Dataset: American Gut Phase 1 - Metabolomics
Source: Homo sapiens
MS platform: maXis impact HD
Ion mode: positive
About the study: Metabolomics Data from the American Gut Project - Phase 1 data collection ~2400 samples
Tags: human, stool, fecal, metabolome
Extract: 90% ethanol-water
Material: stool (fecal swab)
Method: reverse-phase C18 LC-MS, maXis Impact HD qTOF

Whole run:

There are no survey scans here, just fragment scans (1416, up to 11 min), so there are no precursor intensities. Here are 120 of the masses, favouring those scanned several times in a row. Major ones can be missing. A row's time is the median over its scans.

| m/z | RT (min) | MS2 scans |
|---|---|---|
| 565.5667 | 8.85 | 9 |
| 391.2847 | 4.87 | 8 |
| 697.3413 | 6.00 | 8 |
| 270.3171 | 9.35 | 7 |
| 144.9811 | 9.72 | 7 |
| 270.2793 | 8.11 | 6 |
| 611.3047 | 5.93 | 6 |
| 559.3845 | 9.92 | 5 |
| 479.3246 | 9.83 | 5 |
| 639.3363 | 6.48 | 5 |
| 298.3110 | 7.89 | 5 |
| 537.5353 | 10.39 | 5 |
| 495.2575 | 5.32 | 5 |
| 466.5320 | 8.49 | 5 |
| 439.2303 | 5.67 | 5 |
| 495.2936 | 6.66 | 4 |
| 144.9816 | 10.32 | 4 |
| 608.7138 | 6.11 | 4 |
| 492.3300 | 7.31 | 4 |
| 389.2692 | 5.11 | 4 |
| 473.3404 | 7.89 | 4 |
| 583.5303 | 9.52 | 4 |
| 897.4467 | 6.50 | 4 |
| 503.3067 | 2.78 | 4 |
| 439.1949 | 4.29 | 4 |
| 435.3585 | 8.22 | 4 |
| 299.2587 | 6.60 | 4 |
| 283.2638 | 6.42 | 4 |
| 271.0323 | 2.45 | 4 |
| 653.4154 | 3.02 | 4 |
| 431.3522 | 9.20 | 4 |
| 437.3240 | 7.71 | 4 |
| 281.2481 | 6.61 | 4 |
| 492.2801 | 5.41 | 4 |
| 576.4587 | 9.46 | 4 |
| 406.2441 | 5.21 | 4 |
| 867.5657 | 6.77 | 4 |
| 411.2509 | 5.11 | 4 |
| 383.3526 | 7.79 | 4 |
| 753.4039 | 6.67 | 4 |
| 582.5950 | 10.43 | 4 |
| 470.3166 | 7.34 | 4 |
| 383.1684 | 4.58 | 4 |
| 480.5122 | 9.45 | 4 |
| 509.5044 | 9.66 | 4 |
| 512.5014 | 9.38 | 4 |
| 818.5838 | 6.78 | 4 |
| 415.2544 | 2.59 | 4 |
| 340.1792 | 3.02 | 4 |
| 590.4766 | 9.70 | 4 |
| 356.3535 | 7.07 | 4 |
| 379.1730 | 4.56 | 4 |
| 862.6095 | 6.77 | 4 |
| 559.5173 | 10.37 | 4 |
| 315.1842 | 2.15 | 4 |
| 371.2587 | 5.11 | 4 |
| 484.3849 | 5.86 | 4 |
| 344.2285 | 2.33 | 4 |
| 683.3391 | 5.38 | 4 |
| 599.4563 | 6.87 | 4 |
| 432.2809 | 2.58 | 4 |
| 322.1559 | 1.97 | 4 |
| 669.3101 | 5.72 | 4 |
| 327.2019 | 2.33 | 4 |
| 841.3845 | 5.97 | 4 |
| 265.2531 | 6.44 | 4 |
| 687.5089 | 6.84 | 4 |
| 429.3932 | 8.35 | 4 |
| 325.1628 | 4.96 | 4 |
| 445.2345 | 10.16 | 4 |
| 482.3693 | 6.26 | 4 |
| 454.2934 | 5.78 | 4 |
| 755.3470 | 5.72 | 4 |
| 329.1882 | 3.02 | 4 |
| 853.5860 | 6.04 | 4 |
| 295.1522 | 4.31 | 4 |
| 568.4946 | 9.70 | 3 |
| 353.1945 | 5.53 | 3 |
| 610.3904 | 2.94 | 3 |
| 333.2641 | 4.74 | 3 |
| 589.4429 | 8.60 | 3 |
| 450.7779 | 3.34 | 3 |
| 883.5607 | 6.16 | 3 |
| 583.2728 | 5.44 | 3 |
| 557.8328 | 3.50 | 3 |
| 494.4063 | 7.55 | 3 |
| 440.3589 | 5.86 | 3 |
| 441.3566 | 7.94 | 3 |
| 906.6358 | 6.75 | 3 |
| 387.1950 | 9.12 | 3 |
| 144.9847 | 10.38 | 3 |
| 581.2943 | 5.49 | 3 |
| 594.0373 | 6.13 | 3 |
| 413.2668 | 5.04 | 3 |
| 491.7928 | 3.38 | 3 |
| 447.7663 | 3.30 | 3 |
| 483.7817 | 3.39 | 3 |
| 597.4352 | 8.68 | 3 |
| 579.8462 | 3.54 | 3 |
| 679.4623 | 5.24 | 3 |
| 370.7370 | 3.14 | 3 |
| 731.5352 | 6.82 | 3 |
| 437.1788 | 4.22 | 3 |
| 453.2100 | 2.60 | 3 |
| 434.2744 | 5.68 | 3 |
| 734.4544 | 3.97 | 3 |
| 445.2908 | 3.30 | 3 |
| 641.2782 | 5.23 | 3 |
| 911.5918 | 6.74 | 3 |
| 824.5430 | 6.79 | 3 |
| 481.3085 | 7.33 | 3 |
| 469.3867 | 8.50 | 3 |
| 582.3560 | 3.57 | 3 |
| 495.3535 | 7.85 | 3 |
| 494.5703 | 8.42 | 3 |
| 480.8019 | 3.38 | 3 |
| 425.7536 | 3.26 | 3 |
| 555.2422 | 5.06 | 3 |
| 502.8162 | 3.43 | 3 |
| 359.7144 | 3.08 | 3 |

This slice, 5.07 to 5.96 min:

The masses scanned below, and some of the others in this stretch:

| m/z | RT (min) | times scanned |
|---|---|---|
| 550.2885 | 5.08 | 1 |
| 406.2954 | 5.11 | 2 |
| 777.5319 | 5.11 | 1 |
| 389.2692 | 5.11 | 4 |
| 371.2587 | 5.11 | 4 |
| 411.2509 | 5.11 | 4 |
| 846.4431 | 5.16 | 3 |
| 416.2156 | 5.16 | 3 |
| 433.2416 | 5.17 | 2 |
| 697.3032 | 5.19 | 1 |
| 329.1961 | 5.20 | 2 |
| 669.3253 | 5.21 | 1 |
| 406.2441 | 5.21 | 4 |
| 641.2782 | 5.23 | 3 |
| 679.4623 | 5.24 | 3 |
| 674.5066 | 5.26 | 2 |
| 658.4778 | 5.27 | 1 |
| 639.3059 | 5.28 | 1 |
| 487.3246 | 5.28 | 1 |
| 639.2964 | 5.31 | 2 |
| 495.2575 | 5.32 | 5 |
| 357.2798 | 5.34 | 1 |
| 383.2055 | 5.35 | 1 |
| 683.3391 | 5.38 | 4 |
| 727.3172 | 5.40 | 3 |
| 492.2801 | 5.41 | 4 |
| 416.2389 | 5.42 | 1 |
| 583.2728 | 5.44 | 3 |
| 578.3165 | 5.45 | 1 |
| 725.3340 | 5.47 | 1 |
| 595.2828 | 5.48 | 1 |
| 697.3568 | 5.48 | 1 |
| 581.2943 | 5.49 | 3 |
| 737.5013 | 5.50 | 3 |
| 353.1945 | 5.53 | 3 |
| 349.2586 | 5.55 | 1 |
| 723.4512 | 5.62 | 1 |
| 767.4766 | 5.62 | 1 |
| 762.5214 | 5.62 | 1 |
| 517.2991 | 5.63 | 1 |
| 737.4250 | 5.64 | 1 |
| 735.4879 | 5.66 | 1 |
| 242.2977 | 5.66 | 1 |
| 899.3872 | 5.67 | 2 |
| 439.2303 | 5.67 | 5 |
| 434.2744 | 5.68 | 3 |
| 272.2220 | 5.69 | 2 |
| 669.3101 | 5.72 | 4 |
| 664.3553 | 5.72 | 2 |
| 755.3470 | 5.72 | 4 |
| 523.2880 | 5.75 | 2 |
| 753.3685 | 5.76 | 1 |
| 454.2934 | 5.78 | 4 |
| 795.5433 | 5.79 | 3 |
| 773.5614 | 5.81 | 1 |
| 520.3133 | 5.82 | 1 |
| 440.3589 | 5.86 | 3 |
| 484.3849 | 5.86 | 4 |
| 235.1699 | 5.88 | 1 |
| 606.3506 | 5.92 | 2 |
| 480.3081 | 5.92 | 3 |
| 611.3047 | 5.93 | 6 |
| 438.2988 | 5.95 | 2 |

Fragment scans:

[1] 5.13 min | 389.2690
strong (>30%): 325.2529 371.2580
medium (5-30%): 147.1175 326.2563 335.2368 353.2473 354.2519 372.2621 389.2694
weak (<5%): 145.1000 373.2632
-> The ion is C24H37O4+. Class: Steroids and steroid derivatives.

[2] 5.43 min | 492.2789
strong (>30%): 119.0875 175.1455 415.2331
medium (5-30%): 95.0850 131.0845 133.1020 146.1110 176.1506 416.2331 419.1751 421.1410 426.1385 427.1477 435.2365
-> Tentative composition C23H42NO10+. Much of the strong signal is not assigned to this ion.

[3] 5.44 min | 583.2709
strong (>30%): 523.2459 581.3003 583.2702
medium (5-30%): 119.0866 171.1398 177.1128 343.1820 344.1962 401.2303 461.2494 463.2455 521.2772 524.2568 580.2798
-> Tentative composition C27H44NaO12+. A better scan would help confirm this.

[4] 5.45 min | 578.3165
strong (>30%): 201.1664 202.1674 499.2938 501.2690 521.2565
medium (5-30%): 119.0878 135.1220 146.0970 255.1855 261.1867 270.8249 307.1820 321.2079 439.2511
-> Tentative composition C27H48NO12+. A better scan would help confirm this.

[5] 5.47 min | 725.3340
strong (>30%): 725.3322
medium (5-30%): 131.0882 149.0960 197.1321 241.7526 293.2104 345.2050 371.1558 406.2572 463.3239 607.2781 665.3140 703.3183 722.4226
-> Neutral losses: C2H4O2 to 665.3140. Tentative composition C34H54NaO15+. A better scan would help confirm this.

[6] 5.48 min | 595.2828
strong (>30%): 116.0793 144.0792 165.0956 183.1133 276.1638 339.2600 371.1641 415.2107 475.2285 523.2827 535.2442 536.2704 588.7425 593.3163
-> Tentative composition C25H49NaO12P+. Another ion of the same compound would help confirm this.

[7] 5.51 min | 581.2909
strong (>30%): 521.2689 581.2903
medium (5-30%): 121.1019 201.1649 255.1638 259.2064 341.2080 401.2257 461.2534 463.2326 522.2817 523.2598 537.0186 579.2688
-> Neutral losses: C2H4O2 to 521.2689, C6H12O6 to 401.2257. Tentative composition C28H46NaO11+. A better scan would help confirm this.

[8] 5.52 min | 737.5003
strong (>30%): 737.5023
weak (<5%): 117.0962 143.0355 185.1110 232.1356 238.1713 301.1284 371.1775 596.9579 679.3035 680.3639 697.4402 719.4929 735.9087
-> The ion is C36H74NaO13+. Another ion of the same compound would help confirm this.

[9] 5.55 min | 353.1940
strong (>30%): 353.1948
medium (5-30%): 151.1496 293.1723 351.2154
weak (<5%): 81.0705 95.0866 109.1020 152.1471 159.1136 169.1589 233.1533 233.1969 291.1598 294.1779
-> Neutral losses: C2H4O2 to 293.1723. The ion is C17H30NaO6+. A better scan would help confirm this.

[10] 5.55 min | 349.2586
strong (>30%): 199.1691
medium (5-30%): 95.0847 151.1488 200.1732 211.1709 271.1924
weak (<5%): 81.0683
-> [M+H]+ of C18H36O6, probably 2-[2-[2-(2-hydroxyethoxy)ethoxy]ethoxy]ethyl decanoate, CCCCCCCCCC(=O)OCCOCCOCCOCCO. Class: Fatty Acyls.
Ranked candidates for C18H36O6 [M+H]+: 2-[2-[2-(2-hydroxyethoxy)ethoxy]ethoxy]ethyl decanoate, CCCCCCCCCC(=O)OCCOCCOCCOCCO: 71%; none of these: 29%

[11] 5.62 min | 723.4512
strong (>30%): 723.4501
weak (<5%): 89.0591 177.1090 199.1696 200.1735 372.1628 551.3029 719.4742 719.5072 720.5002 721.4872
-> Tentatively CCCCCCCCCC(=O)OCCOCCOCCOCCOCCOCCOCCOCCOCCOCCOCCOCCO (C34H68O14, [M+Na]+).

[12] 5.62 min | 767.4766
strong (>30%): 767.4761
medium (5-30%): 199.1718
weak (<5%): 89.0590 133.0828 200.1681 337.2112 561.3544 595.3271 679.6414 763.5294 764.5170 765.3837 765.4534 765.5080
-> Tentative composition C36H72NaO15+. A better scan would help confirm this.

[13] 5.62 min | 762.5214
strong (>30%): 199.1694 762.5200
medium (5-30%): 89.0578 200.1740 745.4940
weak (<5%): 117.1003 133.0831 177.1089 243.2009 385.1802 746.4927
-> Tentatively CCCCCCCCCC(=O)OCCOCCOCCOCCOCCOCCOCCOCCOCCOCCOCCOCCOCCO (C36H72O15, [M+NH4]+). Another ion of the same compound would help confirm this.

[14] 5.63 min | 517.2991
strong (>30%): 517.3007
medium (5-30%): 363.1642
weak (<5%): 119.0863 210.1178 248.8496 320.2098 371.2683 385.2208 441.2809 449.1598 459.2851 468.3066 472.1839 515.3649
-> The ion is C24H46NaO10+. Another ion of the same compound would help confirm this.

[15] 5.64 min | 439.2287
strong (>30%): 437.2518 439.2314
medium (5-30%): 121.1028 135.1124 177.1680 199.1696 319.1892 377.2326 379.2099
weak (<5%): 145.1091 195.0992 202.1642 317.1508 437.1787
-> Tentative composition C21H36NaO8+. A better scan would help confirm this.

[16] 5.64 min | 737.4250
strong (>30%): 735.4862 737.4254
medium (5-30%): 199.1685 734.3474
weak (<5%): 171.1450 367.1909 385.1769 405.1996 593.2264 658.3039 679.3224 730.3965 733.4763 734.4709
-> Tentative composition C34H66NaO15+. Another ion of the same compound would help confirm this.

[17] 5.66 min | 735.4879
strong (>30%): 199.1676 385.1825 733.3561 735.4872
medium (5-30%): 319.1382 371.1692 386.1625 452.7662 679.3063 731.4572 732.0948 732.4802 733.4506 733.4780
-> Formula: undetermined. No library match.

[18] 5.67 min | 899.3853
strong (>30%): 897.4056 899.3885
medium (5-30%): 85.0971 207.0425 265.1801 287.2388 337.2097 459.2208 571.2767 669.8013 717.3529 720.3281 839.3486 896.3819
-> Tentative composition C41H64NaO20+. A better scan would help confirm this.

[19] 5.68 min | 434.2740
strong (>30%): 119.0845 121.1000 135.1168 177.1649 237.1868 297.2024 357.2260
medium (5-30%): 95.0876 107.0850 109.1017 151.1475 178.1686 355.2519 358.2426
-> The ion is C21H40NO8+. A better scan would help confirm this.

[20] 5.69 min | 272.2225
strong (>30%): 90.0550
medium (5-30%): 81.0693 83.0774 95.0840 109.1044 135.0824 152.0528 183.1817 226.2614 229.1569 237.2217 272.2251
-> Ion C15H30NO3+, likely [M+H]+ of C15H29NO3; structure open. A better scan would help confirm this.
Ranked candidates for C15H29NO3 [M+H]+: 2-(dodecanoylamino)propanoic acid, CCCCCCCCCCCC(=O)NC(C)C(=O)O: 15%; N-Dodecanoyl-N-methylglycine, CCCCCCCCCCCC(=O)N(C)CC(=O)O: 7%; none of these: 78%

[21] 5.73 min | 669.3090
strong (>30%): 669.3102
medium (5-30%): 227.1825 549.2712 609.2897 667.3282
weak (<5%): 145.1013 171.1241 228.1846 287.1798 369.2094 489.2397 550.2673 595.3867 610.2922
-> Neutral losses: C2H4O2 to 609.2897. Tentative composition C31H50NaO14+.

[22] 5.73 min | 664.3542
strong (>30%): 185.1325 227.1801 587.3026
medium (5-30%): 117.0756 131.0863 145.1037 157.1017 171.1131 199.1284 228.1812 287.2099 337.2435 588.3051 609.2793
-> Tentative composition C31H54NO14+.

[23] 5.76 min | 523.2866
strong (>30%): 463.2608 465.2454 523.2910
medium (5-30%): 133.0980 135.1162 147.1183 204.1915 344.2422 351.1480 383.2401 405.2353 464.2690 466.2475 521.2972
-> Low-mass fragments fit 135.1162 C10H15+. Formula: undetermined. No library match.

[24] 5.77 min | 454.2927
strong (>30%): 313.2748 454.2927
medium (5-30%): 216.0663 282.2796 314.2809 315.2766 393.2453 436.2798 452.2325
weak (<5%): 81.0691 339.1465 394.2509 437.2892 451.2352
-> LPE 16:0, C21H44NO7P, [M+H]+; lysophosphatidylethanolamine by its class-specific fragments.

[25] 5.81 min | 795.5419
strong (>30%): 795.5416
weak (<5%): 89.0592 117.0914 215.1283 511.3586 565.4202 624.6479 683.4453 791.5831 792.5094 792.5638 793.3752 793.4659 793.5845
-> Tentative composition C39H80NaO14+. Another ion of the same compound would help confirm this.

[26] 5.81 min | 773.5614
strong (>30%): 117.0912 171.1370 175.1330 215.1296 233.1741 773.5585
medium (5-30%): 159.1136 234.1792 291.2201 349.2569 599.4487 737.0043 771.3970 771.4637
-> Tentatively CC(O)COC(C)COC(C)COC(C)COC(C)COC(C)COC(C)COC(C)COC(C)COC(C)COC(C)COC(C)COC(C)CO (C39H80O14, [M+H]+). A better scan would help confirm this.
Ranked candidates for C39H80O14 [M+H]+: CC(O)COC(C)COC(C)COC(C)COC(C)COC(C)COC(C)COC(C)COC(C)COC(C)COC(C)COC(C)COC(C)CO: 66%; none of these: 34%

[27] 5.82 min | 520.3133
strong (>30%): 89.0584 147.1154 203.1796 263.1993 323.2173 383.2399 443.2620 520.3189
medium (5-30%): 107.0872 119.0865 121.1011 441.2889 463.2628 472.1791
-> Low-mass fragments fit 121.1011 C9H13+. Formula: undetermined. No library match.

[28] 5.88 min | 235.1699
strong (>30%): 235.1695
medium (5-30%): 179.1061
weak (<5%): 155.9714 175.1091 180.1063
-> The ion is C15H23O2+.

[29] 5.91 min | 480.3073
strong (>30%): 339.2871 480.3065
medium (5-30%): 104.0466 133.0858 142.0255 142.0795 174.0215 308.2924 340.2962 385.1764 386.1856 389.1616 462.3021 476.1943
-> Lipid: LPE 18:1 (C23H46NO7P, [M+H]+).

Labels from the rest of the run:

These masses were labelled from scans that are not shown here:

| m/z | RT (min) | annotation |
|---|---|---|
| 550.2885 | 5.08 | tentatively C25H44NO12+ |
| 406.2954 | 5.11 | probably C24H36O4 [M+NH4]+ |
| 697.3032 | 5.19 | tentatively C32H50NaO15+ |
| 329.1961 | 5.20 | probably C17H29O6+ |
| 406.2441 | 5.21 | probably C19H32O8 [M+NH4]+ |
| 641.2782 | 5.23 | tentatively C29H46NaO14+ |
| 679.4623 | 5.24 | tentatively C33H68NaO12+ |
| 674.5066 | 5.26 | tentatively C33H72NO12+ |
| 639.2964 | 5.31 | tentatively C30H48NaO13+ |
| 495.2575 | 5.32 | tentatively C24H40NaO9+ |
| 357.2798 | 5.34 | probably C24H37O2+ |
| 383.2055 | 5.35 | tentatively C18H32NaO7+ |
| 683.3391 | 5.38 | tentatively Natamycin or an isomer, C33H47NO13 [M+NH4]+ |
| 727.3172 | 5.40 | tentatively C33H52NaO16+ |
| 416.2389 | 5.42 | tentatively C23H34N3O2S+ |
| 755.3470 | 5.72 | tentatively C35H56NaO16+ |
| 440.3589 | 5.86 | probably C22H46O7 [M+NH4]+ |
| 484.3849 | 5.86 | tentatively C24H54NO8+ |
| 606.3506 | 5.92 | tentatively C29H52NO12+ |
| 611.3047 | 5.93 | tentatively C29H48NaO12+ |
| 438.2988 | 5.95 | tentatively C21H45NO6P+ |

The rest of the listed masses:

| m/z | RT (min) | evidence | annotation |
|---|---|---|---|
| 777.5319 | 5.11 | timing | probably [2M+H]+ of the molecule that gives 406.2954 (C24H36O4) |
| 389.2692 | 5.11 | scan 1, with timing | probably [M+H]+ of the molecule that gives 406.2954 (C24H36O4) |
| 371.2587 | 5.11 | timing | probably [M+H-H2O]+ of the molecule that gives 406.2954 (C24H36O4) |
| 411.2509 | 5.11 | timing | probably [M+Na]+ of the molecule that gives 406.2954 (C24H36O4) |
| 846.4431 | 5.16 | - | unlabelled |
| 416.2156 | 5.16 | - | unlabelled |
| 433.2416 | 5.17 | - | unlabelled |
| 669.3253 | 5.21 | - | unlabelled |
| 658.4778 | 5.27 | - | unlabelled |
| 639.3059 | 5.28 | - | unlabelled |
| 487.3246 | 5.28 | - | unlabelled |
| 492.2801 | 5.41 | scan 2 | tentatively C23H42NO10+ (the spectrum may be mixed) |
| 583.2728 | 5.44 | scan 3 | tentatively C27H44NaO12+ |
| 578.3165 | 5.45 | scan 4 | tentatively C27H48NO12+ |
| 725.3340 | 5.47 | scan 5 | tentatively C34H54NaO15+ |
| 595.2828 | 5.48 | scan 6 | tentatively C25H49NaO12P+ |
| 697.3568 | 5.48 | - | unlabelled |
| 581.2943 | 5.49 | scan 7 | tentatively C28H46NaO11+ |
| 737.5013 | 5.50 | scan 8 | probably C36H74NaO13+ |
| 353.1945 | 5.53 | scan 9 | probably C17H30NaO6+ |
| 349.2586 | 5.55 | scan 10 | likely 2-[2-[2-(2-hydroxyethoxy)ethoxy]ethoxy]ethyl decanoate, C18H36O6 [M+H]+, usually a lab contaminant |
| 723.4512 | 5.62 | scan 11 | tentatively CCCCCCCCCC(=O)OCCOCCOCCOCCOCCOCCOCCOCCOCCOCCOCCOCCO, C34H68O14 [M+Na]+, usually a lab contaminant |
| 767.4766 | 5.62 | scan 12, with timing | probably [M+Na]+ of the molecule that gives 762.5214 (C36H72O15), usually a lab contaminant |
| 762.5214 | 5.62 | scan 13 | tentatively CCCCCCCCCC(=O)OCCOCCOCCOCCOCCOCCOCCOCCOCCOCCOCCOCCOCCO, C36H72O15 [M+NH4]+, usually a lab contaminant |
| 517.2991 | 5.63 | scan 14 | probably C24H46NaO10+ |
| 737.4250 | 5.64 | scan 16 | tentatively C34H66NaO15+ |
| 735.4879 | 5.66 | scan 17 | unlabelled |
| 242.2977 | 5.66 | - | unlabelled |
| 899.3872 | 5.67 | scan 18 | tentatively C41H64NaO20+ |
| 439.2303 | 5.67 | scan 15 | tentatively C21H36NaO8+ |
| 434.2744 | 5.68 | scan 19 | probably C21H40NO8+ |
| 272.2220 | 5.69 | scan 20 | probably C15H29NO3 [M+H]+ |
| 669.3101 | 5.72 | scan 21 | tentatively C31H50NaO14+ |
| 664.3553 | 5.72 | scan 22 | tentatively C31H54NO14+ |
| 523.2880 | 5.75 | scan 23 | unlabelled |
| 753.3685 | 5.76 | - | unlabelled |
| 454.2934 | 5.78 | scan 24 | LPE 16:0, C21H44NO7P [M+H]+ |
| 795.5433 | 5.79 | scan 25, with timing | probably [M+Na]+ of the molecule that gives 773.5614 (C39H80O14), usually a lab contaminant |
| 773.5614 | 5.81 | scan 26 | tentatively CC(O)COC(C)COC(C)COC(C)COC(C)COC(C)COC(C)COC(C)COC(C)COC(C)COC(C)COC(C)COC(C)CO, C39H80O14 [M+H]+, usually a lab contaminant |
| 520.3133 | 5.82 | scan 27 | unlabelled |
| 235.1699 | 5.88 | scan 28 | C15H23O2+ |
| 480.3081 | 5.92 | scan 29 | LPE 18:1, C23H46NO7P [M+H]+ |

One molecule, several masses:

- At 5.11 min, 5 masses probably come from one molecule, C24H36O4: 406.2954 [M+NH4]+, 389.2692 [M+H]+, 411.2509 [M+Na]+, 371.2587 [M+H-H2O]+ and 777.5319 [2M+H]+.
- At 5.62 min, 2 masses probably come from one molecule, tentatively CCCCCCCCCC(=O)OCCOCCOCCOCCOCCOCCOCCOCCOCCOCCOCCOCCOCCO (C36H72O15), usually a lab contaminant: 762.5214 [M+NH4]+ and 767.4766 [M+Na]+.
- At 5.81 min, 2 masses probably come from one molecule, tentatively CC(O)COC(C)COC(C)COC(C)COC(C)COC(C)COC(C)COC(C)COC(C)COC(C)COC(C)COC(C)COC(C)CO (C39H80O14), usually a lab contaminant: 773.5614 [M+H]+ and 795.5433 [M+Na]+.